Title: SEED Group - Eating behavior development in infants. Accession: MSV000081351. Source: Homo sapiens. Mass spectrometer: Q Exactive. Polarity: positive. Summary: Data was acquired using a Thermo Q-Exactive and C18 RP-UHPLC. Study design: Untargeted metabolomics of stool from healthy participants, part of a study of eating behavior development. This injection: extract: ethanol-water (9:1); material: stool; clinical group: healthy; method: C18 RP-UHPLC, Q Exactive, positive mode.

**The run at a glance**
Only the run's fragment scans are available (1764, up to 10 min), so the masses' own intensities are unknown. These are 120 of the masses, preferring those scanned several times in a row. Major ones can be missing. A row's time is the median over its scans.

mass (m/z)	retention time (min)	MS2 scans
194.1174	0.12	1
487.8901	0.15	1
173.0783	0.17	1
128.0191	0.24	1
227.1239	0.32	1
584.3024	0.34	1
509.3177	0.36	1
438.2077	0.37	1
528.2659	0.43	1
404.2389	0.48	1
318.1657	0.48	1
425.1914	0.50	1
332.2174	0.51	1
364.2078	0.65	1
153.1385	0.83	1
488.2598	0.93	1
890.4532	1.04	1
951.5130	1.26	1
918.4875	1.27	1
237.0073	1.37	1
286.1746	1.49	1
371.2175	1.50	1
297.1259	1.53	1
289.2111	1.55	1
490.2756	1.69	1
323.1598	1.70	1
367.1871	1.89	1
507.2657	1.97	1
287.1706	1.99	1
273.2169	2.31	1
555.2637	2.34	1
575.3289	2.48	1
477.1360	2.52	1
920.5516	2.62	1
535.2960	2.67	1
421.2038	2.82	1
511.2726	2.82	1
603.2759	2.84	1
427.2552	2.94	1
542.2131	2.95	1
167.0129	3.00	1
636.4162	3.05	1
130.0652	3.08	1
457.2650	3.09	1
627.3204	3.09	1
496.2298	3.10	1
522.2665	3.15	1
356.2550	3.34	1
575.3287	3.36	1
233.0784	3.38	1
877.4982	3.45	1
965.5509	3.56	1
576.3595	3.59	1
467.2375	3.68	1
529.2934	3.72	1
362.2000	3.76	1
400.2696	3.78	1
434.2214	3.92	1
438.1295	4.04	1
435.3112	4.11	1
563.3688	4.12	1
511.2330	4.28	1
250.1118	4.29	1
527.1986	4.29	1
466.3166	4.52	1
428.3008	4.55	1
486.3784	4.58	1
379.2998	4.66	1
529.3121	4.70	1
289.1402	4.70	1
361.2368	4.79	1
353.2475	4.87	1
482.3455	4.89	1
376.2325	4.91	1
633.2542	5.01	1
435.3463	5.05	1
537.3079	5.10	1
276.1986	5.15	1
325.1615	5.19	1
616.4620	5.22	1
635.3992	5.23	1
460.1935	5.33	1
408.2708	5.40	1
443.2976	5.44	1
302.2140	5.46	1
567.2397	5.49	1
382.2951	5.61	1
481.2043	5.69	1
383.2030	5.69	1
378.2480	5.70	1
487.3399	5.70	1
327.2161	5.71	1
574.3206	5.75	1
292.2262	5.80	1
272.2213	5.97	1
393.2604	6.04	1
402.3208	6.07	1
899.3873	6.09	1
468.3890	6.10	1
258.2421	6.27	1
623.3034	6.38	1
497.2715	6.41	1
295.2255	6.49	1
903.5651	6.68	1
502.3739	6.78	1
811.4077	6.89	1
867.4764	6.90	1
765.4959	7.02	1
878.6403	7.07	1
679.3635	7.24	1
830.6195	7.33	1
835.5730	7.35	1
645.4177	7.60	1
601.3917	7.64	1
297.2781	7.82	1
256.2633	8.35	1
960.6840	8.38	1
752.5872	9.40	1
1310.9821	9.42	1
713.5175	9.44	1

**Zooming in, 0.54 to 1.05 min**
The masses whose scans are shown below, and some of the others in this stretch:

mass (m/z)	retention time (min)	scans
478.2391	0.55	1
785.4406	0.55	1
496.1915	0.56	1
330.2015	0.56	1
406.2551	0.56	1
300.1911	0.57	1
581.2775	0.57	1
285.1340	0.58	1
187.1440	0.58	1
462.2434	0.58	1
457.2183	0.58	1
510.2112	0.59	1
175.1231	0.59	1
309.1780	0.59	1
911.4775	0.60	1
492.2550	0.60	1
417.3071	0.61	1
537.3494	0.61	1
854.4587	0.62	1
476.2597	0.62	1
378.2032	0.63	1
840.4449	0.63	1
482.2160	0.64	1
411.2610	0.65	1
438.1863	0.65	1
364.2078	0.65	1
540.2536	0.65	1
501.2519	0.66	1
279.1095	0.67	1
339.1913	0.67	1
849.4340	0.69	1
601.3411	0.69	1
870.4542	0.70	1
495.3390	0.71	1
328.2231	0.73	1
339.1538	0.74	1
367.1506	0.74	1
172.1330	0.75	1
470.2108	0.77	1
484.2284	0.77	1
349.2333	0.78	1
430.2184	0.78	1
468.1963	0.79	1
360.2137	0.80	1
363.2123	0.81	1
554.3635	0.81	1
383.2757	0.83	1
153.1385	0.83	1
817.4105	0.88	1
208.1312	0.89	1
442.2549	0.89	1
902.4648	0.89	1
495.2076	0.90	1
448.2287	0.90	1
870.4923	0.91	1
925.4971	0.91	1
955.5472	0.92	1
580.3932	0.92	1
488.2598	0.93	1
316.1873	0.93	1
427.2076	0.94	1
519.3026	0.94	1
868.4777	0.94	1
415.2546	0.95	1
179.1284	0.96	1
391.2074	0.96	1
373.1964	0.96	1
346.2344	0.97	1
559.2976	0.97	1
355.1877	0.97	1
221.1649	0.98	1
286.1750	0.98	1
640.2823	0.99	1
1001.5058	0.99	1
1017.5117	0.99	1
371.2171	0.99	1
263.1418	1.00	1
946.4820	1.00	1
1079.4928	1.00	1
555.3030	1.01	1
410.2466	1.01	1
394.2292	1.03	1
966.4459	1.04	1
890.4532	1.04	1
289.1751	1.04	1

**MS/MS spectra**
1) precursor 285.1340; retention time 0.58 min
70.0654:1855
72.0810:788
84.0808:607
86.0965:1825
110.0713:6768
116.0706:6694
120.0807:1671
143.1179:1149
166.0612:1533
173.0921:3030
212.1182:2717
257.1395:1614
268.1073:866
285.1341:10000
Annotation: Tentatively CYCLO(-HIS-PHE), O=C1NC(Cc2cnc[nH]2)C(=O)NC1Cc1ccccc1 or a related isomer (C15H16N4O2, [M+H]+). (p = 0.60). Likely class: Carboxylic acids and derivatives.
Assigned peaks:
70.0654 = C4H8N+
72.0810 = C4H10N+
84.0808 = C5H10N+
86.0965 = C5H12N+
110.0713 = C5H8N3+
116.0706 = C5H10NO2+
120.0807 = C8H10N+
166.0612 = C7H8N3O2+
212.1182 = C13H14N3+
257.1395 = C14H17N4O+
268.1073 = C15H14N3O2+
285.1341 = C15H17N4O2+ (precursor)

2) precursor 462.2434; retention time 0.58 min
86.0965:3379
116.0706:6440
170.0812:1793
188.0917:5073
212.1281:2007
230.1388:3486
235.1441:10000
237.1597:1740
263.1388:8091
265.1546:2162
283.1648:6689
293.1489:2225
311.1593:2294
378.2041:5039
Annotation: Likely formula C20H35N3O9 ([M+H]+, ion C20H36N3O9+). (p = 0.87).
Candidates for C20H35N3O9 [M+H]+, with the chance of each:
CC(C)CC(NC(=O)C(C)NCC(=O)C(O)C(O)C(O)CO)C(=O)N1CCCC1C(=O)O (in silico) 7%
CCC(C)C(NC(=O)C(C)NCC(=O)C(O)C(O)C(O)CO)C(=O)N1CCCC1C(=O)O (in silico) 5%
other 88%
Assigned peaks:
86.0965 = C5H12N+
116.0706 = C5H10NO2+
170.0812 = C8H12NO3+
188.0917 = C8H14NO4+
212.1281 = C11H18NO3+
230.1388 = C11H20NO4+
235.1441 = C13H19N2O2+
237.1597 = C13H21N2O2+
265.1546 = C14H21N2O3+
283.1648 = C14H23N2O4+
311.1593 = C15H23N2O5+
378.2041 = C19H28N3O5+

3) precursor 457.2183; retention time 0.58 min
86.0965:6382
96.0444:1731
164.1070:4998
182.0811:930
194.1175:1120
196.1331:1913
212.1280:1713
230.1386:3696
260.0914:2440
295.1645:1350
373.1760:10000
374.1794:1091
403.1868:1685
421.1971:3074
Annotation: Likely formula C21H32N2O9 ([M+H]+, ion C21H33N2O9+). (p = 0.80). Likely class: Carboxylic acids and derivatives.
Assigned peaks:
86.0965 = C5H12N+
96.0444 = C5H6NO+
164.1070 = C10H14NO+
182.0811 = C9H12NO3+
194.1175 = C11H16NO2+
196.1331 = C11H18NO2+
212.1280 = C11H18NO3+
230.1386 = C11H20NO4+
295.1645 = C15H23N2O4+
373.1760 = C20H25N2O5+
403.1868 = C21H27N2O6+
421.1971 = C21H29N2O7+

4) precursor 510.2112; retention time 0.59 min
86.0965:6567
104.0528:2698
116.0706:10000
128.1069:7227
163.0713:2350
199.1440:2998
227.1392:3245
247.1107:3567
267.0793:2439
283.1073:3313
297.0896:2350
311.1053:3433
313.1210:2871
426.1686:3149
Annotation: Likely formula C20H35N3O10S ([M+H]+, ion C20H36N3O10S+). (p = 0.83).
Candidates for C20H35N3O10S [M+H]+, with the chance of each:
CSCCC(NC(=O)C(NCC(=O)C(O)C(O)C(O)CO)C(C)O)C(=O)N1CCCC1C(=O)O (in silico) 15%
other 85%
Assigned peaks:
86.0965 = C5H12N+
104.0528 = C4H10NS+
116.0706 = C5H10NO2+
128.1069 = C7H14NO+
163.0713 = C5H11N2O4+
199.1440 = C10H19N2O2+
227.1392 = C11H19N2O3+
313.1210 = C14H21N2O4S+
426.1686 = C19H28N3O6S+

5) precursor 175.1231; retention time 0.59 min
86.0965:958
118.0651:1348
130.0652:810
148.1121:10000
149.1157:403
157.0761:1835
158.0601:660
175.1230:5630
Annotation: Tentative composition C11H15N2+. This scan alone may not settle the call. (p = 0.86).
Assigned peaks:
86.0965 = C5H12N+
118.0651 = C8H8N+
130.0652 = C9H8N+
148.1121 = C10H14N+
175.1230 = C11H15N2+ (precursor)

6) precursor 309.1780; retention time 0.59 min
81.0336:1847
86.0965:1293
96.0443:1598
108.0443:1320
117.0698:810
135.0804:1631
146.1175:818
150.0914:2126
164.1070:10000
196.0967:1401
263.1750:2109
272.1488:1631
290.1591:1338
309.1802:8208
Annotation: Likely formula C16H24N2O4 ([M+H]+, ion C16H25N2O4+). (p = 0.72).
Assigned peaks:
81.0336 = C5H5O+
86.0965 = C5H12N+
96.0443 = C5H6NO+
108.0443 = C6H6NO+
117.0698 = C9H9+
135.0804 = C9H11O+
146.1175 = C7H16NO2+
150.0914 = C9H12NO+
164.1070 = C10H14NO+
196.0967 = C10H14NO3+
263.1750 = C15H23N2O2+
309.1802 = C16H25N2O4+ (precursor)

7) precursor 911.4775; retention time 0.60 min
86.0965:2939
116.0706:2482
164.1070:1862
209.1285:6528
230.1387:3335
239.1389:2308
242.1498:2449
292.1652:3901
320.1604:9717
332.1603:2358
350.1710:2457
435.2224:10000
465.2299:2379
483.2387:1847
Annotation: Tentative composition C40H67N10O14+. Another ion of the same compound would help confirm this. (p = 0.63).
Assigned peaks:
86.0965 = C5H12N+
116.0706 = C5H10NO2+
164.1070 = C10H14NO+
209.1285 = C11H17N2O2+
230.1387 = C11H20NO4+
239.1389 = C12H19N2O3+
242.1498 = C11H20N3O3+
292.1652 = C15H22N3O3+

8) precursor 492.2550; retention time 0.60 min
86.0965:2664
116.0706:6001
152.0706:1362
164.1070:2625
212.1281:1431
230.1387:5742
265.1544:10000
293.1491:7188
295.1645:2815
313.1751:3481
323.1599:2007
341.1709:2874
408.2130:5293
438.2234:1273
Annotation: Likely formula C21H37N3O10 ([M+H]+, ion C21H38N3O10+). (p = 0.81). Likely class: Carboxylic acids and derivatives.
Candidates for C21H37N3O10 [M+H]+, with the chance of each:
CC(C)CC(NCC(=O)C(O)C(O)C(O)CO)C(=O)NC(C(=O)N1CCCC1C(=O)O)C(C)O (in silico) 9%
CCC(C)C(NCC(=O)C(O)C(O)C(O)CO)C(=O)NC(C(=O)N1CCCC1C(=O)O)C(C)O (in silico) 5%
other 86%
Assigned peaks:
86.0965 = C5H12N+
116.0706 = C5H10NO2+
152.0706 = C8H10NO2+
164.1070 = C10H14NO+
212.1281 = C11H18NO3+
230.1387 = C11H20NO4+
265.1544 = C14H21N2O3+
295.1645 = C15H23N2O4+
313.1751 = C15H25N2O5+
341.1709 = C16H25N2O6+
408.2130 = C20H30N3O6+
438.2234 = C21H32N3O7+

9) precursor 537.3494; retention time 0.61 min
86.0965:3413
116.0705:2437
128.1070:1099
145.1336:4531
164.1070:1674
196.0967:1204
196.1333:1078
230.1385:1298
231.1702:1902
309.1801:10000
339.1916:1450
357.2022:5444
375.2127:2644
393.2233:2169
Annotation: Fragments with one fitting formula: 145.1336 C7H17N2O+, 128.1070 C7H14NO+, 116.0705 C5H10NO2+, 86.0965 C5H12N+. Formula: undetermined. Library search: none.

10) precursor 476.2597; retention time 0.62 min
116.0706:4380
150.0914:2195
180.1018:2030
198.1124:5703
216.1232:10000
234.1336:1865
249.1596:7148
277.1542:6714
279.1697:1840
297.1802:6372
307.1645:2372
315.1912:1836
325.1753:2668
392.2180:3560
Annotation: Likely formula C21H37N3O9 ([M+H]+, ion C21H38N3O9+). (p = 0.83).
Candidates for C21H37N3O9 [M+H]+, with the chance of each:
CC(C)C(NCC(=O)C(O)C(O)C(O)CO)C(=O)NC(C(=O)N1CCCC1C(=O)O)C(C)C (in silico) 11%
other 89%
Assigned peaks:
116.0706 = C5H10NO2+
150.0914 = C9H12NO+
180.1018 = C10H14NO2+
198.1124 = C10H16NO3+
216.1232 = C10H18NO4+
234.1336 = C10H20NO5+
249.1596 = C14H21N2O2+
279.1697 = C15H23N2O3+
297.1802 = C15H25N2O4+
315.1912 = C15H27N2O5+
325.1753 = C16H25N2O5+
392.2180 = C20H30N3O5+

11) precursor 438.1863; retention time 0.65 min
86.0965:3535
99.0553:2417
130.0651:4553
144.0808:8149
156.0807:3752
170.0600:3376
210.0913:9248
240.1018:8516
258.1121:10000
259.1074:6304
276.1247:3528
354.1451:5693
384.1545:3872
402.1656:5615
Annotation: Likely formula C20H27N3O8 ([M+H]+, ion C20H28N3O8+). (p = 0.98). Likely class: Carboxylic acids and derivatives.
Assigned peaks:
86.0965 = C5H12N+
99.0553 = C4H7N2O+
130.0651 = C9H8N+
144.0808 = C10H10N+
156.0807 = C11H10N+
170.0600 = C11H8NO+
210.0913 = C14H12NO+
240.1018 = C15H14NO2+
258.1121 = C15H16NO3+
259.1074 = C14H15N2O3+
276.1247 = C18H16N2O+•
354.1451 = C19H20N3O4+
384.1545 = C20H22N3O5+
402.1656 = C20H24N3O6+

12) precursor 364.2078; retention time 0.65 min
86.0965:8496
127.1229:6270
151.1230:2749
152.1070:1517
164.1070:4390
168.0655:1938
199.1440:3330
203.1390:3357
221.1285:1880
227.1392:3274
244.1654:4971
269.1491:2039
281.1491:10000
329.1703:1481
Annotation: Tentative composition C15H30N3O7+. (p = 0.69).
Assigned peaks:
86.0965 = C5H12N+
127.1229 = C7H15N2+
151.1230 = C9H15N2+
152.1070 = C9H14NO+
164.1070 = C10H14NO+
168.0655 = C8H10NO3+
199.1440 = C10H19N2O2+
203.1390 = C9H19N2O3+
221.1285 = C12H17N2O2+
227.1392 = C11H19N2O3+
244.1654 = C11H22N3O3+
269.1491 = C13H21N2O4+
281.1491 = C14H21N2O4+
329.1703 = C15H25N2O6+

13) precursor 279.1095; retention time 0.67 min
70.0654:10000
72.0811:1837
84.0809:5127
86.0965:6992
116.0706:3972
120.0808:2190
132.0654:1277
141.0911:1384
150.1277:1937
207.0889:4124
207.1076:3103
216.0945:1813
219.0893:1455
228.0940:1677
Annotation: Losses from the precursor: C2H4O2 to 219.0893. Fragments with one fitting formula: 141.0911 C8H13O2+, 132.0654 C5H10NO3+, 120.0808 C8H10N+, 116.0706 C5H10NO2+, 86.0965 C5H12N+, 84.0809 C5H10N+, 72.0811 C4H10N+, 70.0654 C4H8N+. Formula: undetermined. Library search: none.

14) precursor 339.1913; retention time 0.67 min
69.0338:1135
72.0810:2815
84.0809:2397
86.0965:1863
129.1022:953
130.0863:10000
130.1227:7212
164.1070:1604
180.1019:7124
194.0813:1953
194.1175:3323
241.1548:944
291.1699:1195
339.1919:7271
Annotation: The ion is C17H27N2O5+. (p = 0.99). Likely class: Carboxylic acids and derivatives.
Assigned peaks:
69.0338 = C4H5O+
72.0810 = C4H10N+
84.0809 = C5H10N+
86.0965 = C5H12N+
129.1022 = C6H13N2O+
130.0863 = C6H12NO2+
130.1227 = C7H16NO+
164.1070 = C10H14NO+
180.1019 = C10H14NO2+
194.0813 = C10H12NO3+
194.1175 = C11H16NO2+
241.1548 = C12H21N2O3+
291.1699 = C16H23N2O3+
339.1919 = C17H27N2O5+ (precursor)

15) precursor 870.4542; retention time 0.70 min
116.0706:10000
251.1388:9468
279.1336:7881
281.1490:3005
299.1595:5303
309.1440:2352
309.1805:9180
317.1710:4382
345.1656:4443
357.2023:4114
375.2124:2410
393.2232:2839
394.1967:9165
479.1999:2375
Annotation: Fragments with one fitting formula: 116.0706 C5H10NO2+. Formula: undetermined. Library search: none.

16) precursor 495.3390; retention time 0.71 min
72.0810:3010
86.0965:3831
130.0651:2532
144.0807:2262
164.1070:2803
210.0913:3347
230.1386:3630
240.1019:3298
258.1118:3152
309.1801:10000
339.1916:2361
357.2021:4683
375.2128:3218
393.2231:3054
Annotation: Fragments with one fitting formula: 144.0807 C10H10N+, 130.0651 C9H8N+, 86.0965 C5H12N+, 72.0810 C4H10N+. Formula: undetermined. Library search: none.

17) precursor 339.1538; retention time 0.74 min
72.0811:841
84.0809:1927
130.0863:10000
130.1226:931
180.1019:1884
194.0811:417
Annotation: Likely formula C16H22N2O6 ([M+H]+, ion C16H23N2O6+). (p = 0.94). Likely class: Carboxylic acids and derivatives.
Assigned peaks:
72.0811 = C4H10N+
84.0809 = C5H10N+
130.0863 = C6H12NO2+
130.1226 = C7H16NO+
180.1019 = C10H14NO2+
194.0811 = C10H12NO3+

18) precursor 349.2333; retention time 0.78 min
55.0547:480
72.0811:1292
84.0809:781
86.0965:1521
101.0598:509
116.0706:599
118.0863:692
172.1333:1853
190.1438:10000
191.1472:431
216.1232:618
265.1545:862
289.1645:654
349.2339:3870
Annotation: Likely formula C16H32N2O6 ([M+H]+, ion C16H33N2O6+). This scan alone may not settle the call. (p = 0.73).
Assigned peaks:
55.0547 = C4H7+
72.0811 = C4H10N+
84.0809 = C5H10N+
86.0965 = C5H12N+
101.0598 = C5H9O2+
116.0706 = C5H10NO2+
118.0863 = C5H12NO2+
172.1333 = C9H18NO2+
190.1438 = C9H20NO3+
216.1232 = C10H18NO4+
265.1545 = C14H21N2O3+
289.1645 = C14H25O6+
349.2339 = C16H33N2O6+ (precursor)

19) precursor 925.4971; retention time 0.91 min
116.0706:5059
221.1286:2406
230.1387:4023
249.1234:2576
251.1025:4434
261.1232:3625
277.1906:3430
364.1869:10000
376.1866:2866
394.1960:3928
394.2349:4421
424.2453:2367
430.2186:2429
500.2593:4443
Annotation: Fragments with one fitting formula: 116.0706 C5H10NO2+. Formula: undetermined. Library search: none.

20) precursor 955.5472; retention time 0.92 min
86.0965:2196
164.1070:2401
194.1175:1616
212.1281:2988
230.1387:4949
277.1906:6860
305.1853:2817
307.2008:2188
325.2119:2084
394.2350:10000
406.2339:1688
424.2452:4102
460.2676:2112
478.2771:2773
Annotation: Fragments with one fitting formula: 86.0965 C5H12N+. Formula: undetermined. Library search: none.

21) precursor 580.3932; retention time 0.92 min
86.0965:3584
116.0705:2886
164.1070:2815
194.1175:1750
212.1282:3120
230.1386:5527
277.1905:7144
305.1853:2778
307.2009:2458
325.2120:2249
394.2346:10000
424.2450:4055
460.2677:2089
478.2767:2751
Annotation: Fragments with one fitting formula: 164.1070 C10H14NO+, 116.0705 C5H10NO2+, 86.0965 C5H12N+. Formula: undetermined. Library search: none.

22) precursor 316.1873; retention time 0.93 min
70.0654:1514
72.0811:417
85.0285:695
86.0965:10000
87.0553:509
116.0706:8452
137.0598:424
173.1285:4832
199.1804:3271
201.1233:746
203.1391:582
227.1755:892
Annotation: Likely formula C14H25N3O5 ([M+H]+, ion C14H26N3O5+). (p = 1.00). Likely class: Carboxylic acids and derivatives.
Candidates for C14H25N3O5 [M+H]+, with the chance of each:
Ser-Ile-Pro, CCC(C)C(NC(=O)C(N)CO)C(=O)N1CCCC1C(=O)O 17%
Ser-Leu-Pro, CC(C)CC(NC(=O)C(N)CO)C(=O)N1CCCC1C(=O)O 5%
Ile-Ser-Pro, CCC(C)C(N)C(=O)NC(CO)C(=O)N1CCCC1C(=O)O 5%
other 73%
Assigned peaks:
70.0654 = C4H8N+
72.0811 = C4H10N+
85.0285 = C4H5O2+
86.0965 = C5H12N+
87.0553 = C3H7N2O+
116.0706 = C5H10NO2+
137.0598 = C8H9O2+
173.1285 = C8H17N2O2+
199.1804 = C11H23N2O+
201.1233 = C9H17N2O3+
203.1391 = C9H19N2O3+
227.1755 = C12H23N2O2+

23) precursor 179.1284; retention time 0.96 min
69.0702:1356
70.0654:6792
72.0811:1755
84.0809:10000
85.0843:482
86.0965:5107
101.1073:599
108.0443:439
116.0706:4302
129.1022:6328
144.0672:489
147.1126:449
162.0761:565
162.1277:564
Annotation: Fragments with one fitting formula: 101.1073 C5H13N2+, 86.0965 C5H12N+, 84.0809 C5H10N+, 72.0811 C4H10N+, 70.0654 C4H8N+. Formula: undetermined. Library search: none.

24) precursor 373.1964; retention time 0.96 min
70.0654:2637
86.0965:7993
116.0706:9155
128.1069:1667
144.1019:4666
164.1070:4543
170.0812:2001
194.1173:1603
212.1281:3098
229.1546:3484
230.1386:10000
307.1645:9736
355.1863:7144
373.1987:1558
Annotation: The ion is C17H29N2O7+. (p = 0.99). Likely class: Carboxylic acids and derivatives.
Assigned peaks:
70.0654 = C4H8N+
86.0965 = C5H12N+
116.0706 = C5H10NO2+
128.1069 = C7H14NO+
144.1019 = C7H14NO2+
164.1070 = C10H14NO+
170.0812 = C8H12NO3+
194.1173 = C11H16NO2+
212.1281 = C11H18NO3+
229.1546 = C11H21N2O3+
230.1386 = C11H20NO4+
307.1645 = C16H23N2O4+
355.1863 = C17H27N2O6+
373.1987 = C17H29N2O7+ (precursor)

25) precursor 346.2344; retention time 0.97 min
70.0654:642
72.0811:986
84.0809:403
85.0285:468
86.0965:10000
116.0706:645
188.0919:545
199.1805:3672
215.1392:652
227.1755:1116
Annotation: Tentatively Leu-Leu-Thr, CC(C)CC(N)C(=O)NC(CC(C)C)C(=O)NC(C(=O)O)C(C)O or a related isomer (C16H31N3O5, [M+H]+). (p = 0.50).
Assigned peaks:
70.0654 = C4H8N+
72.0811 = C4H10N+
84.0809 = C5H10N+
85.0285 = C4H5O2+
86.0965 = C5H12N+
116.0706 = C5H10NO2+
188.0919 = C8H14NO4+
199.1805 = C11H23N2O+
215.1392 = C10H19N2O3+
227.1755 = C12H23N2O2+

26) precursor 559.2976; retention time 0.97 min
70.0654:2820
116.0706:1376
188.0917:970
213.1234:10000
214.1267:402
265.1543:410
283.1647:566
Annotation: Fragments with one fitting formula: 116.0706 C5H10NO2+, 70.0654 C4H8N+. Formula: undetermined. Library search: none.

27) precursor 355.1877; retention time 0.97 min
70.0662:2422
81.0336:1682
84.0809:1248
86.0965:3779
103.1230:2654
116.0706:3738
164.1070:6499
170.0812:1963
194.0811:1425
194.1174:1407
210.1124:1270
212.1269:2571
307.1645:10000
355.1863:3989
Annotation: The ion is C17H27N2O6+. (p = 0.91).
Candidates for C17H26N2O6 [M+H]+, with the chance of each:
CC(CC(C)C(=O)N1CCCC1C(=O)O)C(=O)N1CCCC1C(=O)O 21%
CC(C)CC1C(=O)N2CCCC2C2(O)OC(C(=O)O)(C(C)C)C(=O)N12 6%
other 73%
Assigned peaks:
81.0336 = C5H5O+
84.0809 = C5H10N+
86.0965 = C5H12N+
103.1230 = C5H15N2+
116.0706 = C5H10NO2+
164.1070 = C10H14NO+
170.0812 = C8H12NO3+
194.0811 = C10H12NO3+
194.1174 = C11H16NO2+
210.1124 = C11H16NO3+
212.1269 = C11H18NO3+
307.1645 = C16H23N2O4+
355.1863 = C17H27N2O6+ (precursor)

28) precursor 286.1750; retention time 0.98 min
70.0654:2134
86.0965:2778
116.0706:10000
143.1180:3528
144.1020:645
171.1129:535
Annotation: Tentatively Ala-Val-Pro, CC(N)C(=O)NC(C(=O)N1CCCC1C(=O)O)C(C)C or a related isomer (C13H23N3O4, [M+H]+). (p = 0.52). Likely class: Carboxylic acids and derivatives.
Candidates for C13H23N3O4 [M+H]+, with the chance of each:
Ala-Val-Pro, CC(N)C(=O)NC(C(=O)N1CCCC1C(=O)O)C(C)C 32%
Val-Ala-Pro, CC(NC(=O)C(N)C(C)C)C(=O)N1CCCC1C(=O)O 4%
CC(C)CC(N)C(=O)NCC(=O)N1CCCC1C(=O)O 4%
other 60%
Assigned peaks:
70.0654 = C4H8N+
86.0965 = C5H12N+
116.0706 = C5H10NO2+
143.1180 = C7H15N2O+
144.1020 = C7H14NO2+
171.1129 = C8H15N2O2+

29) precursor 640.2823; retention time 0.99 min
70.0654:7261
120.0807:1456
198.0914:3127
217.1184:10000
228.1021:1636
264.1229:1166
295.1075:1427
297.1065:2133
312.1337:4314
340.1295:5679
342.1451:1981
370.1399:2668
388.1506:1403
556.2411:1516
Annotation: Fragments with one fitting formula: 120.0807 C8H10N+, 70.0654 C4H8N+. Formula: undetermined. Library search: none.

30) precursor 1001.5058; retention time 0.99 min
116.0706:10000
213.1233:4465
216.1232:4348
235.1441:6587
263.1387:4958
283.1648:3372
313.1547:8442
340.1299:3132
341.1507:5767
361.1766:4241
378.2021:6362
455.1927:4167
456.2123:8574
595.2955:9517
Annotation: Fragments with one fitting formula: 116.0706 C5H10NO2+. Formula: undetermined. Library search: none.

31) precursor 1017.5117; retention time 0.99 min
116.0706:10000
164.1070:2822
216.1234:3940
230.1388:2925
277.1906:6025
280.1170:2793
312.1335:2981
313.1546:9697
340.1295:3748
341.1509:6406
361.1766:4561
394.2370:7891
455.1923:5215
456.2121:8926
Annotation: Fragments with one fitting formula: 116.0706 C5H10NO2+. Formula: undetermined. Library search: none.

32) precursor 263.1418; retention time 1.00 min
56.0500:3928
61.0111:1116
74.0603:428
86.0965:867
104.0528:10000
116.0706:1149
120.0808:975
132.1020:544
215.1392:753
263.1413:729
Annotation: The ion is C11H23N2O3S+. (p = 1.00). Likely class: Carboxylic acids and derivatives.
Assigned peaks:
56.0500 = C3H6N+
61.0111 = C2H5S+
74.0603 = C3H8NO+
86.0965 = C5H12N+
104.0528 = C4H10NS+
116.0706 = C5H10NO2+
120.0808 = C8H10N+
132.1020 = C6H14NO2+
215.1392 = C10H19N2O3+
263.1413 = C11H23N2O3S+ (precursor)

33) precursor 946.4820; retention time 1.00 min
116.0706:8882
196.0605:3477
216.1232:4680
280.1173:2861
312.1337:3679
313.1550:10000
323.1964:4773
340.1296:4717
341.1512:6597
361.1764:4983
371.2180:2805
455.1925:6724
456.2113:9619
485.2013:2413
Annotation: Fragments with one fitting formula: 116.0706 C5H10NO2+. Formula: undetermined. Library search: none.

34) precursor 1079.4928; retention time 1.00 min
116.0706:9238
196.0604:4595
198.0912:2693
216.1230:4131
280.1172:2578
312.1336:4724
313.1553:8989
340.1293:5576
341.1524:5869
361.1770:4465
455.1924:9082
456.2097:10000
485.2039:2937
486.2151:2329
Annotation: Fragments with one fitting formula: 116.0706 C5H10NO2+. Formula: undetermined. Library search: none.

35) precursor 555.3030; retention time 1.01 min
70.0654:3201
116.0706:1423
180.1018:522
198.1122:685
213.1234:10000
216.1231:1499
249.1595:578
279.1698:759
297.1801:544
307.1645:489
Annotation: Tentative composition C26H43N4O9+. (p = 0.69).
Assigned peaks:
70.0654 = C4H8N+
116.0706 = C5H10NO2+
180.1018 = C10H14NO2+
198.1122 = C10H16NO3+
213.1234 = C10H17N2O3+
216.1231 = C10H18NO4+
249.1595 = C14H21N2O2+
279.1698 = C15H23N2O3+
297.1801 = C15H25N2O4+
307.1645 = C16H23N2O4+

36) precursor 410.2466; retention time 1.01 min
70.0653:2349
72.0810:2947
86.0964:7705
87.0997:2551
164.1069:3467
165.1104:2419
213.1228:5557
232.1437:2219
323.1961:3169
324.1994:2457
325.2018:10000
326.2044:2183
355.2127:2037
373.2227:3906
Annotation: Fragments with one fitting formula: 86.0964 C5H12N+, 72.0810 C4H10N+, 70.0653 C4H8N+. Formula: undetermined. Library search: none.

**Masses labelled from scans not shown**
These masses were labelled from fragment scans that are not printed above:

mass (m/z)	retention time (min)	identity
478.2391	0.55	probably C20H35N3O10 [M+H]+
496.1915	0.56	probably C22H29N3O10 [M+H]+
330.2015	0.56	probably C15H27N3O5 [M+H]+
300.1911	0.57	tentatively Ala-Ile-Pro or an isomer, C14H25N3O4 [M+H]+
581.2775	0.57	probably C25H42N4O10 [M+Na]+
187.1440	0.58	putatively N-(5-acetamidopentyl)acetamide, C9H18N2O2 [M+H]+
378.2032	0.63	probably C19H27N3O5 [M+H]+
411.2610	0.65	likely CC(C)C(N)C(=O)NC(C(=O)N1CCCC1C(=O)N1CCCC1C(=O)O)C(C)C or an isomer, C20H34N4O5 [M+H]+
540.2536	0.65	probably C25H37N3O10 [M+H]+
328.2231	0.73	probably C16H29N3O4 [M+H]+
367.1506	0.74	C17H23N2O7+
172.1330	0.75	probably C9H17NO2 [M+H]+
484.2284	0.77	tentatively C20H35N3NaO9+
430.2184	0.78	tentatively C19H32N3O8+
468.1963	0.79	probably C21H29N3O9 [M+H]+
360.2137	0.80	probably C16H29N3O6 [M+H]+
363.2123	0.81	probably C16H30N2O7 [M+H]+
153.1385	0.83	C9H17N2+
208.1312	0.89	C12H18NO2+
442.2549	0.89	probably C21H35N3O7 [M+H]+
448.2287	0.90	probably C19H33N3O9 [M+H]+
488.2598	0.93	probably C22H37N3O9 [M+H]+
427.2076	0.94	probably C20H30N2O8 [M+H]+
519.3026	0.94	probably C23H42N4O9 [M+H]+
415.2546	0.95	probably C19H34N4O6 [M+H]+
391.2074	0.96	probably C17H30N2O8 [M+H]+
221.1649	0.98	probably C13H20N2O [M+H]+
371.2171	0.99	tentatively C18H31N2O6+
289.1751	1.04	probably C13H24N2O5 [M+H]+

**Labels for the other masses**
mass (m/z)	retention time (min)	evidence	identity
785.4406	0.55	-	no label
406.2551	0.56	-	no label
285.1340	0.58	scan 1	tentatively CYCLO(-HIS-PHE) or an isomer, C15H16N4O2 [M+H]+
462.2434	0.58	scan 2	probably C20H35N3O9 [M+H]+
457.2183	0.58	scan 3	probably C21H32N2O9 [M+H]+
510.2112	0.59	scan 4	probably C20H35N3O10S [M+H]+
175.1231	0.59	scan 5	tentatively C11H15N2+
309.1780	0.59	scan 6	probably C16H24N2O4 [M+H]+
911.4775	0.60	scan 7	tentatively C40H67N10O14+
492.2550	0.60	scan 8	probably C21H37N3O10 [M+H]+
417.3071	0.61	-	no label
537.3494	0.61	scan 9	no label
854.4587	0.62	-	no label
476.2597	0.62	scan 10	probably C21H37N3O9 [M+H]+
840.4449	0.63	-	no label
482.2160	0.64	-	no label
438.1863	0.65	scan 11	probably C20H27N3O8 [M+H]+
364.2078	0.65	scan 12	tentatively C15H30N3O7+
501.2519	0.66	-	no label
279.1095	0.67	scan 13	no label
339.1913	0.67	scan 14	C17H27N2O5+
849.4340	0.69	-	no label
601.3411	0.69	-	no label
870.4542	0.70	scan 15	no label
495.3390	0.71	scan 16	no label
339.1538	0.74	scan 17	probably C16H22N2O6 [M+H]+
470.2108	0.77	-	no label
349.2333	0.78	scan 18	probably C16H32N2O6 [M+H]+
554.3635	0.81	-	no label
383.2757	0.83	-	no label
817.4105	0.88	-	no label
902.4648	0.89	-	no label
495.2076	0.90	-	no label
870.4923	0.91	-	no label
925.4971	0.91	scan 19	no label
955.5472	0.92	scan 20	no label
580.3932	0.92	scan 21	no label
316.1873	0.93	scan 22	probably C14H25N3O5 [M+H]+
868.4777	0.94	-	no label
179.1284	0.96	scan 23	no label
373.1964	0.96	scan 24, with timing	probably [M+H-H2O]+ of the molecule that gives 391.2074 (C17H30N2O8)
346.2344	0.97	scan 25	tentatively Leu-Leu-Thr or an isomer, C16H31N3O5 [M+H]+
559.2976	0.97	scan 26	no label
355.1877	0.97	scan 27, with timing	probably [M+H-2H2O]+ of the molecule that gives 391.2074 (C17H30N2O8)
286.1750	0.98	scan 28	tentatively Ala-Val-Pro or an isomer, C13H23N3O4 [M+H]+
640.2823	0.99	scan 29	no label
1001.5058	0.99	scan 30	no label
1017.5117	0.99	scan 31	no label
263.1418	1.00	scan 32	C11H23N2O3S+
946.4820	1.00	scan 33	no label
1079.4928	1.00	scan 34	no label
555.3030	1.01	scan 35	tentatively C26H43N4O9+
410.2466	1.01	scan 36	no label
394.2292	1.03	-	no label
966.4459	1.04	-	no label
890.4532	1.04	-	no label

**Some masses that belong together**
- At 0.96 min, 3 masses probably come from one molecule, C17H30N2O8: 391.2074 [M+H]+, 373.1964 [M+H-H2O]+ and 355.1877 [M+H-2H2O]+.